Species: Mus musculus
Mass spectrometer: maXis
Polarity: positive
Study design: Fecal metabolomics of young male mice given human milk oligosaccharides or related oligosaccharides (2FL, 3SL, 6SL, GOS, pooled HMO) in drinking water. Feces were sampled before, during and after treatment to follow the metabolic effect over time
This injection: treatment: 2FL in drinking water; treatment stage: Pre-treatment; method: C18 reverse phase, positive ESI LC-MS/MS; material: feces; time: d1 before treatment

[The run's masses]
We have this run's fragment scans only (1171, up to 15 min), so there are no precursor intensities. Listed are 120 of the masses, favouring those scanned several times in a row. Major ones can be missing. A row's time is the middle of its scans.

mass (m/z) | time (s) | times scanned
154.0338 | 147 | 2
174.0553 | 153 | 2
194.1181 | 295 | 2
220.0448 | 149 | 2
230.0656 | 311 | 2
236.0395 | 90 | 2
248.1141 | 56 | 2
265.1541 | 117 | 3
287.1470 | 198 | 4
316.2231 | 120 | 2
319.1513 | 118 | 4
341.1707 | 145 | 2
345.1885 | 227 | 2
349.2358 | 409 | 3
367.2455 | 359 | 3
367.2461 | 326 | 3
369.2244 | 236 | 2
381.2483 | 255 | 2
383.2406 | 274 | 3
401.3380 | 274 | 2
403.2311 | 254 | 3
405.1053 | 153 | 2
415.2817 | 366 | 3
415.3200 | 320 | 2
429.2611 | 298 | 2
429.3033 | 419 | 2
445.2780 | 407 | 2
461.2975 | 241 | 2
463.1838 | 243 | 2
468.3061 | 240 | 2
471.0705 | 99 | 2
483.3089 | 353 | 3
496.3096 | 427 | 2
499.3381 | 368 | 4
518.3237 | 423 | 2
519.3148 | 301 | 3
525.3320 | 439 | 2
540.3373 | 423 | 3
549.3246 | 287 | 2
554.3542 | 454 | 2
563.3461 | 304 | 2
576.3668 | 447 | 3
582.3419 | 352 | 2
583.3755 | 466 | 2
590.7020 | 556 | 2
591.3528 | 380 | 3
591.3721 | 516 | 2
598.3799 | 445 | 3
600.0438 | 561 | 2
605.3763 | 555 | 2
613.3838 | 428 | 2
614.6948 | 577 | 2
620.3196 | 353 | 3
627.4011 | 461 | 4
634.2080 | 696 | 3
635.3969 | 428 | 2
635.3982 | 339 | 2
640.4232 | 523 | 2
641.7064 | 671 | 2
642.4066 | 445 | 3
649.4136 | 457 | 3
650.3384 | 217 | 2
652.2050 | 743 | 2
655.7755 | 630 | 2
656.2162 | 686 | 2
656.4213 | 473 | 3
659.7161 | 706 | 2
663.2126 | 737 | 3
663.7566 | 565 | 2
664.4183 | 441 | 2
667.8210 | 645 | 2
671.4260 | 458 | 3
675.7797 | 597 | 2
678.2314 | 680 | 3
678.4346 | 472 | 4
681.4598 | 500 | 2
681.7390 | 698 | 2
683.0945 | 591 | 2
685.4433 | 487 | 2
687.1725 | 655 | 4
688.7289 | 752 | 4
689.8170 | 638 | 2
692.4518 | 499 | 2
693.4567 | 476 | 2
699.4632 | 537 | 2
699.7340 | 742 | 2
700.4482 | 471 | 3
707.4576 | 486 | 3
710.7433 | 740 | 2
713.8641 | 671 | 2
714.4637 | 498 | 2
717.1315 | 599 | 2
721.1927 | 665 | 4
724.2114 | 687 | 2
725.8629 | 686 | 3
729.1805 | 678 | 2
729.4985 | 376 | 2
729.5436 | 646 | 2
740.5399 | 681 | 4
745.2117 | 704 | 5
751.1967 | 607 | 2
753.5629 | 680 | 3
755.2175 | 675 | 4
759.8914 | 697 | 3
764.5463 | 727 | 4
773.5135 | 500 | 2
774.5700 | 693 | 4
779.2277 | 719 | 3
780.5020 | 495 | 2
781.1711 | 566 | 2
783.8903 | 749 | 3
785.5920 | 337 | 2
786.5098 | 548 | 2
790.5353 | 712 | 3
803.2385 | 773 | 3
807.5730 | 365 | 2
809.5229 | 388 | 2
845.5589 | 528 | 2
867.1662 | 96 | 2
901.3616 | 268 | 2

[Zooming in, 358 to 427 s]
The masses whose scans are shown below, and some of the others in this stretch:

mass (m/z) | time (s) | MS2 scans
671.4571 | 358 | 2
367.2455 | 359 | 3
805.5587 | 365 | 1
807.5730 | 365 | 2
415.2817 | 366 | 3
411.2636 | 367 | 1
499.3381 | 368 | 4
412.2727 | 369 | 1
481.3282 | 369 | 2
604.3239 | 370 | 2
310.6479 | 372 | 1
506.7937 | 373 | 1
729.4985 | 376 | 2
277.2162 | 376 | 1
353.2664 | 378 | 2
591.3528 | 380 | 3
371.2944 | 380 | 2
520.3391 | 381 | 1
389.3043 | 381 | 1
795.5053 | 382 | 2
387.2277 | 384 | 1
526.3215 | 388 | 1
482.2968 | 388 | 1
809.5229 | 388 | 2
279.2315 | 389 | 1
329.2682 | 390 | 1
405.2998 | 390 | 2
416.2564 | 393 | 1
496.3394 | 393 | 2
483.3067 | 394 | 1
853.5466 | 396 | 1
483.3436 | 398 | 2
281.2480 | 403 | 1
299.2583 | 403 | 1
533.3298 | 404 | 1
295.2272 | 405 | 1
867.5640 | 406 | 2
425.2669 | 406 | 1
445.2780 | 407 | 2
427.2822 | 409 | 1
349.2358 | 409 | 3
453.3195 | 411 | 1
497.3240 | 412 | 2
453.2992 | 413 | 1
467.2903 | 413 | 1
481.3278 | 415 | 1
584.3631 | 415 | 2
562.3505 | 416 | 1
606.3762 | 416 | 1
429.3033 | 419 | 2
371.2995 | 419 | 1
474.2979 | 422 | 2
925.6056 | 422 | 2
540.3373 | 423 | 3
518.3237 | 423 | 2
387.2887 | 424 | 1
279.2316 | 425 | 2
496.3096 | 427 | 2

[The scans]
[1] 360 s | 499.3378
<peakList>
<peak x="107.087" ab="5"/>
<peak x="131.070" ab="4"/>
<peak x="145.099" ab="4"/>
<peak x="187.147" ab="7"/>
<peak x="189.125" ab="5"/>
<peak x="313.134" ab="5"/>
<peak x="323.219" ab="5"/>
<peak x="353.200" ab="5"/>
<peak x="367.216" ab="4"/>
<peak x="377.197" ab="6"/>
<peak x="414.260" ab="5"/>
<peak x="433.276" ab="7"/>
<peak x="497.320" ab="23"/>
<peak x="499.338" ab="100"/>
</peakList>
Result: Tentative composition C29H48NaO5+. This scan alone may not settle the call.

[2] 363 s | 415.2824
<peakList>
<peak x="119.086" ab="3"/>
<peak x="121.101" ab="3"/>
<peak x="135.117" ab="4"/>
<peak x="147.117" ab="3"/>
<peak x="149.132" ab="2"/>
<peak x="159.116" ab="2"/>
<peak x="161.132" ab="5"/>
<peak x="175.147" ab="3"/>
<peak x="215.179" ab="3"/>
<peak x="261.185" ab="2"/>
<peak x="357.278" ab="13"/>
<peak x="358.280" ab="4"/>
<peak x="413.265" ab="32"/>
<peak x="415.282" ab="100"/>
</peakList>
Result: Ion formula C24H40NaO4+; adduct and structure open.

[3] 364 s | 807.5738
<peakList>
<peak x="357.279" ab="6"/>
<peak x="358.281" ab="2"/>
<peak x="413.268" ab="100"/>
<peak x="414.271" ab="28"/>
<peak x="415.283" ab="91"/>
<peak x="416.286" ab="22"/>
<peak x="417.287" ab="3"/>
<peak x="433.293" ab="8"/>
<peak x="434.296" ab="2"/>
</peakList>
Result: Ion formula C48H80NaO8+; adduct and structure open. Confidence 1.00. Likely class: Steroids and steroid derivatives.

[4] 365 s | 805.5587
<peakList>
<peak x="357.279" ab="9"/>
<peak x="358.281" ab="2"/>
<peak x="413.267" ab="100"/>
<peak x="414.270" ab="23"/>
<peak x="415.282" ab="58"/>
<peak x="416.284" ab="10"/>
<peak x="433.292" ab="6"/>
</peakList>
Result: [M+Na]+ of C48H78O8; a weak lead is CC(CCC(=O)O)C1CCC2C3C(O)CC4CC(OC(=O)CCC(C)C5CCC6C7C(O)CC8CC(O)CCC8(C)C7CC(O)C56C)CCC4(C)C3CCC12C or something close to it. This ion alone may not settle the call. Confidence 0.51.

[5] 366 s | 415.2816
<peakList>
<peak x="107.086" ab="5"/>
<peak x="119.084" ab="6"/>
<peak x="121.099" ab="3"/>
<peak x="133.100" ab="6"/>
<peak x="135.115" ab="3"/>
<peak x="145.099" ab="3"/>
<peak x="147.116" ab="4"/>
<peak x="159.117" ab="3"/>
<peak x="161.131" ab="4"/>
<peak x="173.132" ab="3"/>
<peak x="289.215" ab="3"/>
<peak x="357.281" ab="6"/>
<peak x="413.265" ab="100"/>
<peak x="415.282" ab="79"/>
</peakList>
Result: Ion formula C24H40NaO4+; adduct and structure open.

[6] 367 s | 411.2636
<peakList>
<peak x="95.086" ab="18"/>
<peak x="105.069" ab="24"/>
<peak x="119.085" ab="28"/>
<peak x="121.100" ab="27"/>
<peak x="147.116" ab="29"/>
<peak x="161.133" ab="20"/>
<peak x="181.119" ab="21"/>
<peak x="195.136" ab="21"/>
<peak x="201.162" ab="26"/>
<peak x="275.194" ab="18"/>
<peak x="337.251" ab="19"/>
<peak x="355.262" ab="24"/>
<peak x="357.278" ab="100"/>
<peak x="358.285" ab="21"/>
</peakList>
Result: Low-mass fragments fit 161.133 C12H17+, 95.086 C7H11+. Formula: undetermined. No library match.

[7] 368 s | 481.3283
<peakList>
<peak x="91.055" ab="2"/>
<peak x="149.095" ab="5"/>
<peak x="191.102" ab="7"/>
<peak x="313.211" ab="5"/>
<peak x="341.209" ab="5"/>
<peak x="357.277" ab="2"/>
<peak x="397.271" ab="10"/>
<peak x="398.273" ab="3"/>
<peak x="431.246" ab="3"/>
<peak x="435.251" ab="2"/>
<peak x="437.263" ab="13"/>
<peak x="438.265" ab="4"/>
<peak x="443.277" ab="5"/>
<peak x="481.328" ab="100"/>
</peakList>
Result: Low-mass fragments fit 91.055 C7H7+. Commonly read as 91.055 (benzyl or tropylium), though other structures fit. Formula: undetermined. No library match.

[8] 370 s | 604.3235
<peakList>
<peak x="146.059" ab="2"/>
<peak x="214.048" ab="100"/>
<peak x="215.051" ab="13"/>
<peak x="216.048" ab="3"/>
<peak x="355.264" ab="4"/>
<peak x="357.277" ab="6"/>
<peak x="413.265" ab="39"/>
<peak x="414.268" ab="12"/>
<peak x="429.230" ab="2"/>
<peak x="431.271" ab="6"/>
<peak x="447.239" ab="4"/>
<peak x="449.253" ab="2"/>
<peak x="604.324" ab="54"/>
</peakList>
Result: Tentative composition C34H47NNaO7+. Confidence 0.64.
Peaks:
214.048 = C10H9NNaO3+
604.324 = C34H47NNaO7+ (precursor)
Structure candidates for C34H47NO7 [M+Na]+, most likely first:
CC(CCC(=O)O)C1CCC2C3C(O)CC4CC(OC(=O)CC5C(=O)Nc6ccccc65)CCC4(C)C3CC(O)C12C (in silico): 0.23
other: 0.77

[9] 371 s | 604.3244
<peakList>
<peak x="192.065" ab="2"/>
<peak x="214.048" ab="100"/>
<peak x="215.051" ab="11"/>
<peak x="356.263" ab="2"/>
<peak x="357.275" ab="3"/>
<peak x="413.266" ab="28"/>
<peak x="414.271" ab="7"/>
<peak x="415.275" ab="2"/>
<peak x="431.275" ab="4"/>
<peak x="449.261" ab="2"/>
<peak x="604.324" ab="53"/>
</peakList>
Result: Tentative composition C34H47NNaO7+. Confidence 0.64.
Peaks:
214.048 = C10H9NNaO3+
604.324 = C34H47NNaO7+ (precursor)
Structure candidates for C34H47NO7 [M+Na]+, most likely first:
CC(CCC(=O)O)C1CCC2C3C(O)CC4CC(OC(=O)CC5C(=O)Nc6ccccc65)CCC4(C)C3CC(O)C12C (in silico): 0.23
other: 0.77

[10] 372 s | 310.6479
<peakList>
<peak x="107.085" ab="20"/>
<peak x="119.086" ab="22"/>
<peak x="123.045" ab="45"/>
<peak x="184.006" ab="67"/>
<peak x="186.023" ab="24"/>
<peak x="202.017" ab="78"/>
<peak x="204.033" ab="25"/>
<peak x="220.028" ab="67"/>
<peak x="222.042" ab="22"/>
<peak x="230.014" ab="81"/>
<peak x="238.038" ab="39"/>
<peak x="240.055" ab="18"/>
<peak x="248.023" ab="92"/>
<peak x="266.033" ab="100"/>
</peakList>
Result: Formula: undetermined. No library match.

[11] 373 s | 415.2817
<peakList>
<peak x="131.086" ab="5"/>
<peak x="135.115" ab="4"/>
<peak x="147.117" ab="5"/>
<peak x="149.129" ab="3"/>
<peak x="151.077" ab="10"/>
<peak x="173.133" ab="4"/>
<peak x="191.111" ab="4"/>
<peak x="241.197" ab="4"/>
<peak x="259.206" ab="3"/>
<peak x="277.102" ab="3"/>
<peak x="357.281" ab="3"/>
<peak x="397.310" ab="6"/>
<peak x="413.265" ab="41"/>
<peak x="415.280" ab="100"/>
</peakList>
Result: Tentative composition C24H40NaO4+.

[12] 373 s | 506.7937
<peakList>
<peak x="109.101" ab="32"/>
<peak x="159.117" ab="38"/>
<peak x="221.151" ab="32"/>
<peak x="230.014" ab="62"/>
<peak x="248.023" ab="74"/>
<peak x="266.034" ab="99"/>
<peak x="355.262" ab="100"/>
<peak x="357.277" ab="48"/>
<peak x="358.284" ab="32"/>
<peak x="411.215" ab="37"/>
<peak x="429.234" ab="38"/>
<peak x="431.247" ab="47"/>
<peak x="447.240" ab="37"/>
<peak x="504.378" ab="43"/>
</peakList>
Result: Low-mass fragments fit 159.117 C12H15+, 109.101 C8H13+. Formula: undetermined. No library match.

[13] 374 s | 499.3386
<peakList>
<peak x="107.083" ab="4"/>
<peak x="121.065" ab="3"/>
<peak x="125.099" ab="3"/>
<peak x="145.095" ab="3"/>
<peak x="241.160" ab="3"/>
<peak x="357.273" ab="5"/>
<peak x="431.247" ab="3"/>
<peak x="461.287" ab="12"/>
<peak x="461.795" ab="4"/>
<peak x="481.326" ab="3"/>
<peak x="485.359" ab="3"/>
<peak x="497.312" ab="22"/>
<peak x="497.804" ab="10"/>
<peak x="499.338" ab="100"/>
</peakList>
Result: Neutral losses: H2O to 481.326. Formula: undetermined. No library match.

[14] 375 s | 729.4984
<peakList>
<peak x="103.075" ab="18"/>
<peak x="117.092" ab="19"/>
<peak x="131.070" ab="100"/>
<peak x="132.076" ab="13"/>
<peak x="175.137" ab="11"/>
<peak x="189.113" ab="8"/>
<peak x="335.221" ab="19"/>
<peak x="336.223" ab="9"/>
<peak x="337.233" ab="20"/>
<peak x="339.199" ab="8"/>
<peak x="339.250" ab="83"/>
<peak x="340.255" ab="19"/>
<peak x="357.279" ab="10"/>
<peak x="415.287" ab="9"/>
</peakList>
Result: Tentative composition C36H73O14+. Confidence 0.77.
Peaks:
103.075 = C5H11O2+
117.092 = C6H13O2+
131.070 = C6H11O3+
189.113 = C9H17O4+
335.221 = C20H31O4+
339.199 = C15H31O8+
357.279 = C24H37O2+
Structure candidates for C36H72O14 [M+H]+, most likely first:
CC(O)COC(C)COC(C)COC(C)COC(C)COC(C)COC(C)COC(C)COC(C)COC(C)COC(C)COCCC(=O)O: 0.17
CC(O)COC(C)COC(C)COC(C)COC(C)COC(C)COC(C)COC(C)COC(C)COC(C)COC(C)COC(C)C(=O)O (in silico): 0.11
other: 0.72

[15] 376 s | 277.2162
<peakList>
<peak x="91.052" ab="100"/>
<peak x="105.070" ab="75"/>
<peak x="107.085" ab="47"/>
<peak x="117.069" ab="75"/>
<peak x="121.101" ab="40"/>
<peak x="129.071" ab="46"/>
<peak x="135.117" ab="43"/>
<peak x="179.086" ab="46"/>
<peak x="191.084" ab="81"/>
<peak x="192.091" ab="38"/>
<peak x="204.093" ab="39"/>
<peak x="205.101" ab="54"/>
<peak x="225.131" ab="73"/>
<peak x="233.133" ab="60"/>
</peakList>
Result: Tentative composition C18H29O2+. Some main peaks are unassigned, so the spectrum may be mixed.

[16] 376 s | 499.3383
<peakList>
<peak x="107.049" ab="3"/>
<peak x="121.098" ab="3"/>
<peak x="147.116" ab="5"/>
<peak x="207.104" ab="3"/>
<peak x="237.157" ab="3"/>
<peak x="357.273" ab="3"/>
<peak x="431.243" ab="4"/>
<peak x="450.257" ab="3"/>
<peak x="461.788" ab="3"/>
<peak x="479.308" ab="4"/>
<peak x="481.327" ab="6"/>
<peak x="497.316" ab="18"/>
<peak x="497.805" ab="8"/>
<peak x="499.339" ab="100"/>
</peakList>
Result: Neutral losses: H2O to 481.327. Formula: undetermined. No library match.

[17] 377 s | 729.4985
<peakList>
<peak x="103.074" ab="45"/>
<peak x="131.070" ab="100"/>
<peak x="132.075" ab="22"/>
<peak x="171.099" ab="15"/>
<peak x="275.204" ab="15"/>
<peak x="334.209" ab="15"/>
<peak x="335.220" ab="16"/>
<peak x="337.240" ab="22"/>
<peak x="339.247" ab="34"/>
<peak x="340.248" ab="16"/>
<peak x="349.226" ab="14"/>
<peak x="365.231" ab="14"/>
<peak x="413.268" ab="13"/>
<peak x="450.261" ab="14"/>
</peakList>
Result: Tentative composition C36H73O14+. This scan alone may not settle the call. Some main peaks are unassigned, so the spectrum may be mixed.

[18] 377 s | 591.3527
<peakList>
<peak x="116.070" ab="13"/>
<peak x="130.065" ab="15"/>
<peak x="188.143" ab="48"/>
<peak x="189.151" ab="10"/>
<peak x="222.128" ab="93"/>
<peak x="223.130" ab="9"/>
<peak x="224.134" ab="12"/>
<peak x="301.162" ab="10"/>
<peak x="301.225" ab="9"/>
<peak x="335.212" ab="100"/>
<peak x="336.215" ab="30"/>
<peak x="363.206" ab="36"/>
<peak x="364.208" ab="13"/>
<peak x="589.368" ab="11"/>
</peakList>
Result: Tentative composition C34H47N4O5+. Confidence 0.63.
Peaks:
116.070 = C5H10NO2+
130.065 = C9H8N+
188.143 = C13H18N+
222.128 = C16H16N+
301.225 = C14H29N4O3+
335.212 = C22H27N2O+

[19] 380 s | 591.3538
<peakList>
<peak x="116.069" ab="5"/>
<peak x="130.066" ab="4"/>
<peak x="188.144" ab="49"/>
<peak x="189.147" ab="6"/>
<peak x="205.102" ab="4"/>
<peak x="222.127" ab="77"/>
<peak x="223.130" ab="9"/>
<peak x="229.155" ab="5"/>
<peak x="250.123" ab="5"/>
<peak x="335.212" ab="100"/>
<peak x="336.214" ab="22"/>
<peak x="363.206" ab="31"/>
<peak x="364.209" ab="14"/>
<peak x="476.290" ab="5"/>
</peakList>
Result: Tentative composition C34H47N4O5+. Confidence 0.63.
Peaks:
130.066 = C9H8N+
188.144 = C13H18N+
222.127 = C16H16N+
229.155 = C11H21N2O3+
250.123 = C17H16NO+
335.212 = C22H27N2O+
476.290 = C29H38N3O3+

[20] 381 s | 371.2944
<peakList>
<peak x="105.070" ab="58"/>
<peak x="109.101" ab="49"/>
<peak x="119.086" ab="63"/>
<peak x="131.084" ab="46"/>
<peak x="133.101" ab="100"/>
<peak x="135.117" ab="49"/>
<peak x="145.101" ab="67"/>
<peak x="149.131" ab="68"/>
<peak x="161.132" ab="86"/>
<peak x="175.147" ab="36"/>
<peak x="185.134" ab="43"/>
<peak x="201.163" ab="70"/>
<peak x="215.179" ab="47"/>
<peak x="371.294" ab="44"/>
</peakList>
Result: Ion formula C25H39O2+; adduct and structure open. Confidence 1.00. Likely class: Steroids and steroid derivatives.
Peaks:
105.070 = C8H9+
109.101 = C8H13+
119.086 = C9H11+
133.101 = C10H13+
135.117 = C10H15+
145.101 = C11H13+
161.132 = C12H17+
175.147 = C13H19+
185.134 = C14H17+
201.163 = C15H21+
215.179 = C16H23+
371.294 = C25H39O2+ (precursor)

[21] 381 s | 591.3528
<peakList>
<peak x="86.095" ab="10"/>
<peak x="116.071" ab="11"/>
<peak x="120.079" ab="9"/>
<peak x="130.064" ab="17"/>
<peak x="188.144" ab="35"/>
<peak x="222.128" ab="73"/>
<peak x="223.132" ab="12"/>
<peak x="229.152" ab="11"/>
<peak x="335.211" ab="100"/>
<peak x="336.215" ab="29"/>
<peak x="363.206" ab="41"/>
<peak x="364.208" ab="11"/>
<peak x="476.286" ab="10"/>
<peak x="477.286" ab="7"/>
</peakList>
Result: Tentative composition C34H47N4O5+. Confidence 0.63.
Peaks:
86.095 = C5H12N+
116.071 = C5H10NO2+
130.064 = C9H8N+
188.144 = C13H18N+
222.128 = C16H16N+
335.211 = C22H27N2O+
363.206 = C23H27N2O2+

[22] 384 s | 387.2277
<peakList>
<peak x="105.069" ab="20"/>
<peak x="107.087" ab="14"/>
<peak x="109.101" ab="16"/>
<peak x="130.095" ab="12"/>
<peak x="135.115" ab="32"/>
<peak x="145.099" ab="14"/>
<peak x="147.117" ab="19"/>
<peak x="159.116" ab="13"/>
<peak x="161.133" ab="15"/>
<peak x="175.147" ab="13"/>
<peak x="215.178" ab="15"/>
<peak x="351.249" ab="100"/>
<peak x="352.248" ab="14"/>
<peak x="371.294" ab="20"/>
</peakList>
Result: Neutral losses: HCl to 351.249. Low-mass fragments fit 161.133 C12H17+, 147.117 C11H15+, 109.101 C8H13+, 107.087 C8H11+. Formula: undetermined. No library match.

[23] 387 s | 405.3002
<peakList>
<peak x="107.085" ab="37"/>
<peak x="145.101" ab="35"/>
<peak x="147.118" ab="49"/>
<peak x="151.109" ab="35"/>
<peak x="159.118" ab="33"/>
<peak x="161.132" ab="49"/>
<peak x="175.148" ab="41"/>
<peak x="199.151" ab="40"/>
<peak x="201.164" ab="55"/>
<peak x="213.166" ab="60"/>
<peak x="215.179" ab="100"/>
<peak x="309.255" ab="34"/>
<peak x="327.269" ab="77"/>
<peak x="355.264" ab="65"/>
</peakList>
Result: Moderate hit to methyl (3alpha)-3-hydroxy-12-oxocholan-24-oate, COC(=O)CCC(C)C1CCC2C3CCC4CC(O)CCC4(C)C3CC(=O)C12C; C25H40O4 as [M+H]+. The formula is firmer than the structure. Class: Lipids and lipid-like molecules / Steroids and steroid derivatives.
Peaks:
107.085 = C8H11+
145.101 = C11H13+
147.118 = C11H15+
159.118 = C12H15+
161.132 = C12H17+
175.148 = C13H19+
201.164 = C15H21+
213.166 = C16H21+
215.179 = C16H23+
309.255 = C23H33+
327.269 = C23H35O+ (loss of C2H6O3)
355.264 = C24H35O2+

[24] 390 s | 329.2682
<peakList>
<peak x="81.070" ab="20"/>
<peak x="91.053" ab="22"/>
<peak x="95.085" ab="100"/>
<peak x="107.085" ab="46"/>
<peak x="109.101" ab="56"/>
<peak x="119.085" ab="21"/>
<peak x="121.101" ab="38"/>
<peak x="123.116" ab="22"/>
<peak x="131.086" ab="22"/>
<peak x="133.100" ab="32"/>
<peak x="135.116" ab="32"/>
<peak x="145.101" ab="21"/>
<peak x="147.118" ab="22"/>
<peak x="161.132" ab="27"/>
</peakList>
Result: Level 3: related to the [M+H]+ ion of 8-hydroxy-8-(3-octyloxiran-2-yl)octanoic acid, CCCCCCCCC1OC1C(O)CCCCCCC(=O)O, with +CH2 (+14.0157 Da). Formula C19H36O4, [M+H]+. Treat the relationship as a lead only.
Peaks:
81.070 = C6H9+
91.053 = C7H7+
95.085 = C7H11+
107.085 = C8H11+
109.101 = C8H13+
119.085 = C9H11+
121.101 = C9H13+
123.116 = C9H15+
131.086 = C10H11+
133.100 = C10H13+
135.116 = C10H15+
145.101 = C11H13+
147.118 = C11H15+
161.132 = C12H17+

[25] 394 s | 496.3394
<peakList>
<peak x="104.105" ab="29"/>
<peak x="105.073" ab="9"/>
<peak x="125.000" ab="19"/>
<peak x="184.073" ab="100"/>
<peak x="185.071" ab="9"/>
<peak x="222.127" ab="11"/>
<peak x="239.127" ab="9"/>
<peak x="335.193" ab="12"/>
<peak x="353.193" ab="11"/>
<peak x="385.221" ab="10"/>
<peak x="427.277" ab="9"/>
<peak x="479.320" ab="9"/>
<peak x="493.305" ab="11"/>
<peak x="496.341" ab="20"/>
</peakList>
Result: Ion formula C24H51NO7P+; adduct and structure open. Confidence 0.98. Likely class: Glycerophospholipids.
Peaks:
125.000 = C2H6O4P+
184.073 = C5H15NO4P+
239.127 = C13H19O4+
496.341 = C24H51NO7P+ (precursor)

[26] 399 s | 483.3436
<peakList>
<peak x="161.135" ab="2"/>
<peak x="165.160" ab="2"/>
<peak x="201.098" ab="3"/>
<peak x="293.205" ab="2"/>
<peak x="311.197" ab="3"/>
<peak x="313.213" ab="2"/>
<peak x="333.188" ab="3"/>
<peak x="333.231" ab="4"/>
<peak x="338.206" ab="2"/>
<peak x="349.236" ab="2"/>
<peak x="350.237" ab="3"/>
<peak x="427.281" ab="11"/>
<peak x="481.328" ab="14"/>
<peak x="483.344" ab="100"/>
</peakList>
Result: Tentative composition C29H48NaO4+. This scan alone may not settle the call.

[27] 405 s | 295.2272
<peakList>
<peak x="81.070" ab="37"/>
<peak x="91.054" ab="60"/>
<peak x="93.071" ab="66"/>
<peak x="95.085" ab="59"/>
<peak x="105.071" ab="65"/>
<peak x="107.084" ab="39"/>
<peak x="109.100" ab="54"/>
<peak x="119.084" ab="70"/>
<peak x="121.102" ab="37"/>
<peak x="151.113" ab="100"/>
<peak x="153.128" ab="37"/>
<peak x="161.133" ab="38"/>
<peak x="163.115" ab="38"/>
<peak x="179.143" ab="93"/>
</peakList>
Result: Ion formula C18H31O3+; adduct and structure open. Confidence 0.99.
Peaks:
81.070 = C6H9+
91.054 = C7H7+
93.071 = C7H9+
95.085 = C7H11+
105.071 = C8H9+
107.084 = C8H11+
109.100 = C8H13+
121.102 = C9H13+
151.113 = C10H15O+
153.128 = C10H17O+
161.133 = C12H17+
179.143 = C12H19O+

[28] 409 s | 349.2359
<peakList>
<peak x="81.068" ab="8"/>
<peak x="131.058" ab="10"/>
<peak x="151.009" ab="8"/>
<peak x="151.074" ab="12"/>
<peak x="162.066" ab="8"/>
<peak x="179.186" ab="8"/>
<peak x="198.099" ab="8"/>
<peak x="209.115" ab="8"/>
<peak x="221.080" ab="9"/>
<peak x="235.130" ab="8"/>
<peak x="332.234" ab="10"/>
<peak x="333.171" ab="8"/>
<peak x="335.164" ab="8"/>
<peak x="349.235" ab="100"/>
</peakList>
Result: Tentative composition C21H33O4+.

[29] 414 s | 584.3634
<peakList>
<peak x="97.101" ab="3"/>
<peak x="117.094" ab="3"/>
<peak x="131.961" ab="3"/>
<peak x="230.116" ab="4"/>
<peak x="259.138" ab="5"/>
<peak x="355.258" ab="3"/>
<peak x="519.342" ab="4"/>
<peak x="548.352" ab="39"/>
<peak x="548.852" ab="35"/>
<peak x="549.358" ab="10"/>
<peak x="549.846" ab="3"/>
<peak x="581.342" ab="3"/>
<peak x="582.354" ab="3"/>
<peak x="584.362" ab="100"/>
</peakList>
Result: Low-mass fragments fit 97.101 C7H13+. Formula: undetermined. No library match.

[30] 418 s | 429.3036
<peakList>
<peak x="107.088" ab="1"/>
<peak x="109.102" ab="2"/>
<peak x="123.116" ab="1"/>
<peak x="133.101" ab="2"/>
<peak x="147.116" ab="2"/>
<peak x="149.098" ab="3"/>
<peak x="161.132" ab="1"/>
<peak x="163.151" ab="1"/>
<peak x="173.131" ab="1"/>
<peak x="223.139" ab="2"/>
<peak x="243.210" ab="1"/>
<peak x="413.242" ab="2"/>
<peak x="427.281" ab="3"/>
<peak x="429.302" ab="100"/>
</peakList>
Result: Tentative composition C27H41O4+. This scan alone may not settle the call.

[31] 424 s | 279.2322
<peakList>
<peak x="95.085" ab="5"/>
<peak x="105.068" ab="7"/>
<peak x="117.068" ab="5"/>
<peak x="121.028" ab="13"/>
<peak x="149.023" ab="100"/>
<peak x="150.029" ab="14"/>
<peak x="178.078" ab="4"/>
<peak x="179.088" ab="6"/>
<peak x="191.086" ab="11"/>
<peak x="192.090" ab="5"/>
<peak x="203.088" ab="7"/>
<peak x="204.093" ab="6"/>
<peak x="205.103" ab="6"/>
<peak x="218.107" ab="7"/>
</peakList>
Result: Tentative composition C18H31O2+. This scan alone may not settle the call. Some main peaks are unassigned, so the spectrum may be mixed.

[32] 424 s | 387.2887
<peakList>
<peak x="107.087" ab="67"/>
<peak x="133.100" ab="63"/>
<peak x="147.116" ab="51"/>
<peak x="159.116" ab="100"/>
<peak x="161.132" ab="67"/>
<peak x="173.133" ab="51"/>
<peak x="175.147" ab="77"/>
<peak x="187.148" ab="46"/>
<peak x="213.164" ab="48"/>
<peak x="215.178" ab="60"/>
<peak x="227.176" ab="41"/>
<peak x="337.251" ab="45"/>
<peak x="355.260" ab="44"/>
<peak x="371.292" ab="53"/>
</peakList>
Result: Ion formula C25H39O3+; adduct and structure open. Confidence 1.00. Likely class: Steroids and steroid derivatives.
Peaks:
107.087 = C8H11+
147.116 = C11H15+
159.116 = C12H15+
161.132 = C12H17+
173.133 = C13H17+
175.147 = C13H19+
187.148 = C14H19+
213.164 = C16H21+
215.178 = C16H23+
337.251 = C24H33O+

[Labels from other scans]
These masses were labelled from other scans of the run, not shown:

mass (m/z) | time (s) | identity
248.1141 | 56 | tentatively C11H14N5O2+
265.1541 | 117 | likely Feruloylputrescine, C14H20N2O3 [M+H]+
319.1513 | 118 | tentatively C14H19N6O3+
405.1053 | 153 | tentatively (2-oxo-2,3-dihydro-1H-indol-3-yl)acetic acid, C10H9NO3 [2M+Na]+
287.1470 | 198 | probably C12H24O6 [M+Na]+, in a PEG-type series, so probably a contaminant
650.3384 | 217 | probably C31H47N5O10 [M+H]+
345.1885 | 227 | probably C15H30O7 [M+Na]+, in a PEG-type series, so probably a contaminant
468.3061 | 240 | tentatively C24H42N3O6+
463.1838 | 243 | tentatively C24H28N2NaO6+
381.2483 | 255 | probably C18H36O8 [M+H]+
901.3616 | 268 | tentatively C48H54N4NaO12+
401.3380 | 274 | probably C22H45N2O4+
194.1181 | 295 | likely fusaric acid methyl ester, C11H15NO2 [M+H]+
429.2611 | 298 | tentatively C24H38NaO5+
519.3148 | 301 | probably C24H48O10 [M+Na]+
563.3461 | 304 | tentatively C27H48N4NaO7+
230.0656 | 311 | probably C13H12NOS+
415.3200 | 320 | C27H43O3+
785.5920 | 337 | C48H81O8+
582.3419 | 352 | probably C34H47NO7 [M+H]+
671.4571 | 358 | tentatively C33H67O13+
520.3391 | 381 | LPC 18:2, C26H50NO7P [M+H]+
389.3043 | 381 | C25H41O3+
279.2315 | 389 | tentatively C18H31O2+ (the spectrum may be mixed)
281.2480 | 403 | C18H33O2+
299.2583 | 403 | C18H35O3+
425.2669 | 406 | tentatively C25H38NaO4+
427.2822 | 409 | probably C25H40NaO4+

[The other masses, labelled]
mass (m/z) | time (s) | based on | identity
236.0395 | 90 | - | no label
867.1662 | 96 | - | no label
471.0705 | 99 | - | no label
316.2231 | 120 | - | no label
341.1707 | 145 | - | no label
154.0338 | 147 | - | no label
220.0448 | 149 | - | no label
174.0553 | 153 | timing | probably [M+H-H2O]+ of the molecule that gives 405.1053 (tentatively (2-oxo-2,3-dihydro-1H-indol-3-yl)acetic acid)
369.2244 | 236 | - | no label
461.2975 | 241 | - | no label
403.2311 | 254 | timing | probably [M+Na]+ of the molecule that gives 381.2483 (C18H36O8)
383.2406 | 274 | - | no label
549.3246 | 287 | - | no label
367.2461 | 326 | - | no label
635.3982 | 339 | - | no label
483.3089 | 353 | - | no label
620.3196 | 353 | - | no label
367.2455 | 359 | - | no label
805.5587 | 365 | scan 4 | tentatively CC(CCC(=O)O)C1CCC2C3C(O)CC4CC(OC(=O)CCC(C)C5CCC6C7C(O)CC8CC(O)CCC8(C)C7CC(O)C56C)CCC4(C)C3CCC12C or an isomer, C48H78O8 [M+Na]+
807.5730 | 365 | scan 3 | C48H80NaO8+
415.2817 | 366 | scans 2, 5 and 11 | probably C24H40NaO4+
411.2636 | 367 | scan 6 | no label
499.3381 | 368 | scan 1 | tentatively C29H48NaO5+
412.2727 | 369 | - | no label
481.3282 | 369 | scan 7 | no label
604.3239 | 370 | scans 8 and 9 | tentatively C34H47NNaO7+
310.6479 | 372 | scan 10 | no label
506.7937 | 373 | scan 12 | no label
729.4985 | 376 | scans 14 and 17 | tentatively C36H73O14+
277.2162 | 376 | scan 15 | tentatively C18H29O2+ (the spectrum may be mixed)
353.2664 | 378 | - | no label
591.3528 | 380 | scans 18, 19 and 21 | tentatively C34H47N4O5+
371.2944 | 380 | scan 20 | C25H39O2+
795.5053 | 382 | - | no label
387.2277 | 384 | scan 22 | no label
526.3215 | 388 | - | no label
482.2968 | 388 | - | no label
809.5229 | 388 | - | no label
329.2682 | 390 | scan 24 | probably C19H36O4 [M+H]+
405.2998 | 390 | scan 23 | tentatively methyl (3alpha)-3-hydroxy-12-oxocholan-24-oate or an isomer, C25H40O4 [M+H]+
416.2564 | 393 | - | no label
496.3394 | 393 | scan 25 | C24H51NO7P+
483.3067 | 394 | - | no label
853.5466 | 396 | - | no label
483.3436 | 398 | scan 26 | tentatively C29H48NaO4+
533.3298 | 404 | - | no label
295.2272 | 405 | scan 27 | C18H31O3+
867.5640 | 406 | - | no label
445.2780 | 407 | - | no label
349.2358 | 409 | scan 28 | tentatively C21H33O4+
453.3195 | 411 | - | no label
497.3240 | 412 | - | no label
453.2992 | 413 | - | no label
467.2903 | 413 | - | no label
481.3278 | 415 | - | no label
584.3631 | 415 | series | probably a PEG-type polymer or detergent, in a series with steps of C2H4O
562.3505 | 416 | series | probably a PEG-type polymer or detergent, in a series with steps of C2H4O
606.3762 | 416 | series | probably a PEG-type polymer or detergent, in a series with steps of C2H4O
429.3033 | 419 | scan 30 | tentatively C27H41O4+
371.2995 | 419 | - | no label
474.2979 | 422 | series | probably a PEG-type polymer or detergent, in a series with steps of C2H4O
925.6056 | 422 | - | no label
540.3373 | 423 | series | probably a PEG-type polymer or detergent, in a series with steps of C2H4O
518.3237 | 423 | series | probably a PEG-type polymer or detergent, in a series with steps of C2H4O
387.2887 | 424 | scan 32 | C25H39O3+
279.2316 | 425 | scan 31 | tentatively C18H31O2+ (the spectrum may be mixed)
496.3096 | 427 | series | probably a PEG-type polymer or detergent, in a series with steps of C2H4O
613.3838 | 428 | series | probably a PEG-type polymer or detergent, in a series with steps of C2H4O
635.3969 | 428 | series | probably a PEG-type polymer or detergent, in a series with steps of C2H4O
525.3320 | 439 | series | probably a PEG-type polymer or detergent, in a series with steps of C2H4O
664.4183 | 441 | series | probably a PEG-type polymer or detergent, in a series with steps of C2H4O
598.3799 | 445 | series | probably a PEG-type polymer or detergent, in a series with steps of C2H4O
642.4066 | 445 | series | probably a PEG-type polymer or detergent, in a series with steps of C2H4O
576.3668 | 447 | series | probably a PEG-type polymer or detergent, in a series with steps of C2H4O
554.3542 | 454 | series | probably a PEG-type polymer or detergent, in a series with steps of C2H4O
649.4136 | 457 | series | probably a PEG-type polymer or detergent, in a series with steps of C2H4O
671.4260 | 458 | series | probably a PEG-type polymer or detergent, in a series with steps of C2H4O
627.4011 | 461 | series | probably a PEG-type polymer or detergent, in a series with steps of C2H4O
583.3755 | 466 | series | probably a PEG-type polymer or detergent, in a series with steps of C2H4O
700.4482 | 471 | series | probably a PEG-type polymer or detergent, in a series with steps of C2H4O
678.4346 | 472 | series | probably a PEG-type polymer or detergent, in a series with steps of C2H4O
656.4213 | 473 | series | probably a PEG-type polymer or detergent, in a series with steps of C2H4O
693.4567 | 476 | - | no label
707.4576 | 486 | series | probably a PEG-type polymer or detergent, in a series with steps of C2H4O
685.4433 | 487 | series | probably a PEG-type polymer or detergent, in a series with steps of C2H4O
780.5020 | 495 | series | probably a PEG-type polymer or detergent, in a series with steps of C2H4O
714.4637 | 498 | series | probably a PEG-type polymer or detergent, in a series with steps of C2H4O
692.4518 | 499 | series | probably a PEG-type polymer or detergent, in a series with steps of C2H4O
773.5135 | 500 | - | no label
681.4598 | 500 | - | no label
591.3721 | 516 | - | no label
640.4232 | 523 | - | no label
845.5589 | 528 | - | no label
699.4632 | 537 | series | probably a PEG-type polymer or detergent, in a series with steps of C2H4O
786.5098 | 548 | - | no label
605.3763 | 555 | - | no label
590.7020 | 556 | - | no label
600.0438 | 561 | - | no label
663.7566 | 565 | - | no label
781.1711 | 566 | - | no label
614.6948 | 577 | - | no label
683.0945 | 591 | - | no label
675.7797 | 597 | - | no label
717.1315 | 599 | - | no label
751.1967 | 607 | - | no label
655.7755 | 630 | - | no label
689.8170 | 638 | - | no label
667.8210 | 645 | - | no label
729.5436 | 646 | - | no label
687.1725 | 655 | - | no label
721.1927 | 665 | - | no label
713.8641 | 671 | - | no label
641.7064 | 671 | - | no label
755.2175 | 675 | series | probably a PEG-type polymer or detergent, in a series with steps of C2H4O
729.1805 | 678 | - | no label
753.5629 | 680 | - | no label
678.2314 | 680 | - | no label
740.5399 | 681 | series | probably a PEG-type polymer or detergent, in a series with steps of C2H4O
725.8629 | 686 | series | probably a PEG-type polymer or detergent, in a series with steps of C2H4O
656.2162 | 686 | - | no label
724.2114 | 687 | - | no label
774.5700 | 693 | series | probably a PEG-type polymer or detergent, in a series with steps of C2H4O
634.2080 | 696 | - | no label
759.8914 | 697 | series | probably a PEG-type polymer or detergent, in a series with steps of C2H4O
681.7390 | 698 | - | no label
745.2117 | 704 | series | probably a PEG-type polymer or detergent, in a series with steps of C2H4O
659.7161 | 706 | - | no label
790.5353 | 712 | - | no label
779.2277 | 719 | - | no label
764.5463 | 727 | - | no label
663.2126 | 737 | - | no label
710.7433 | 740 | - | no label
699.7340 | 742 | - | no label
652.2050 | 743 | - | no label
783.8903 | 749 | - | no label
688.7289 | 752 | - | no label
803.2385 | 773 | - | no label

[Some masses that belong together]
- At 153 s, 2 masses probably come from one molecule, tentatively (2-oxo-2,3-dihydro-1H-indol-3-yl)acetic acid (C10H9NO3): 405.1053 [2M+Na]+ and 174.0553 [M+H-H2O]+.
- At 255 s, 2 masses probably come from one molecule, C18H36O8: 381.2483 [M+H]+ and 403.2311 [M+Na]+.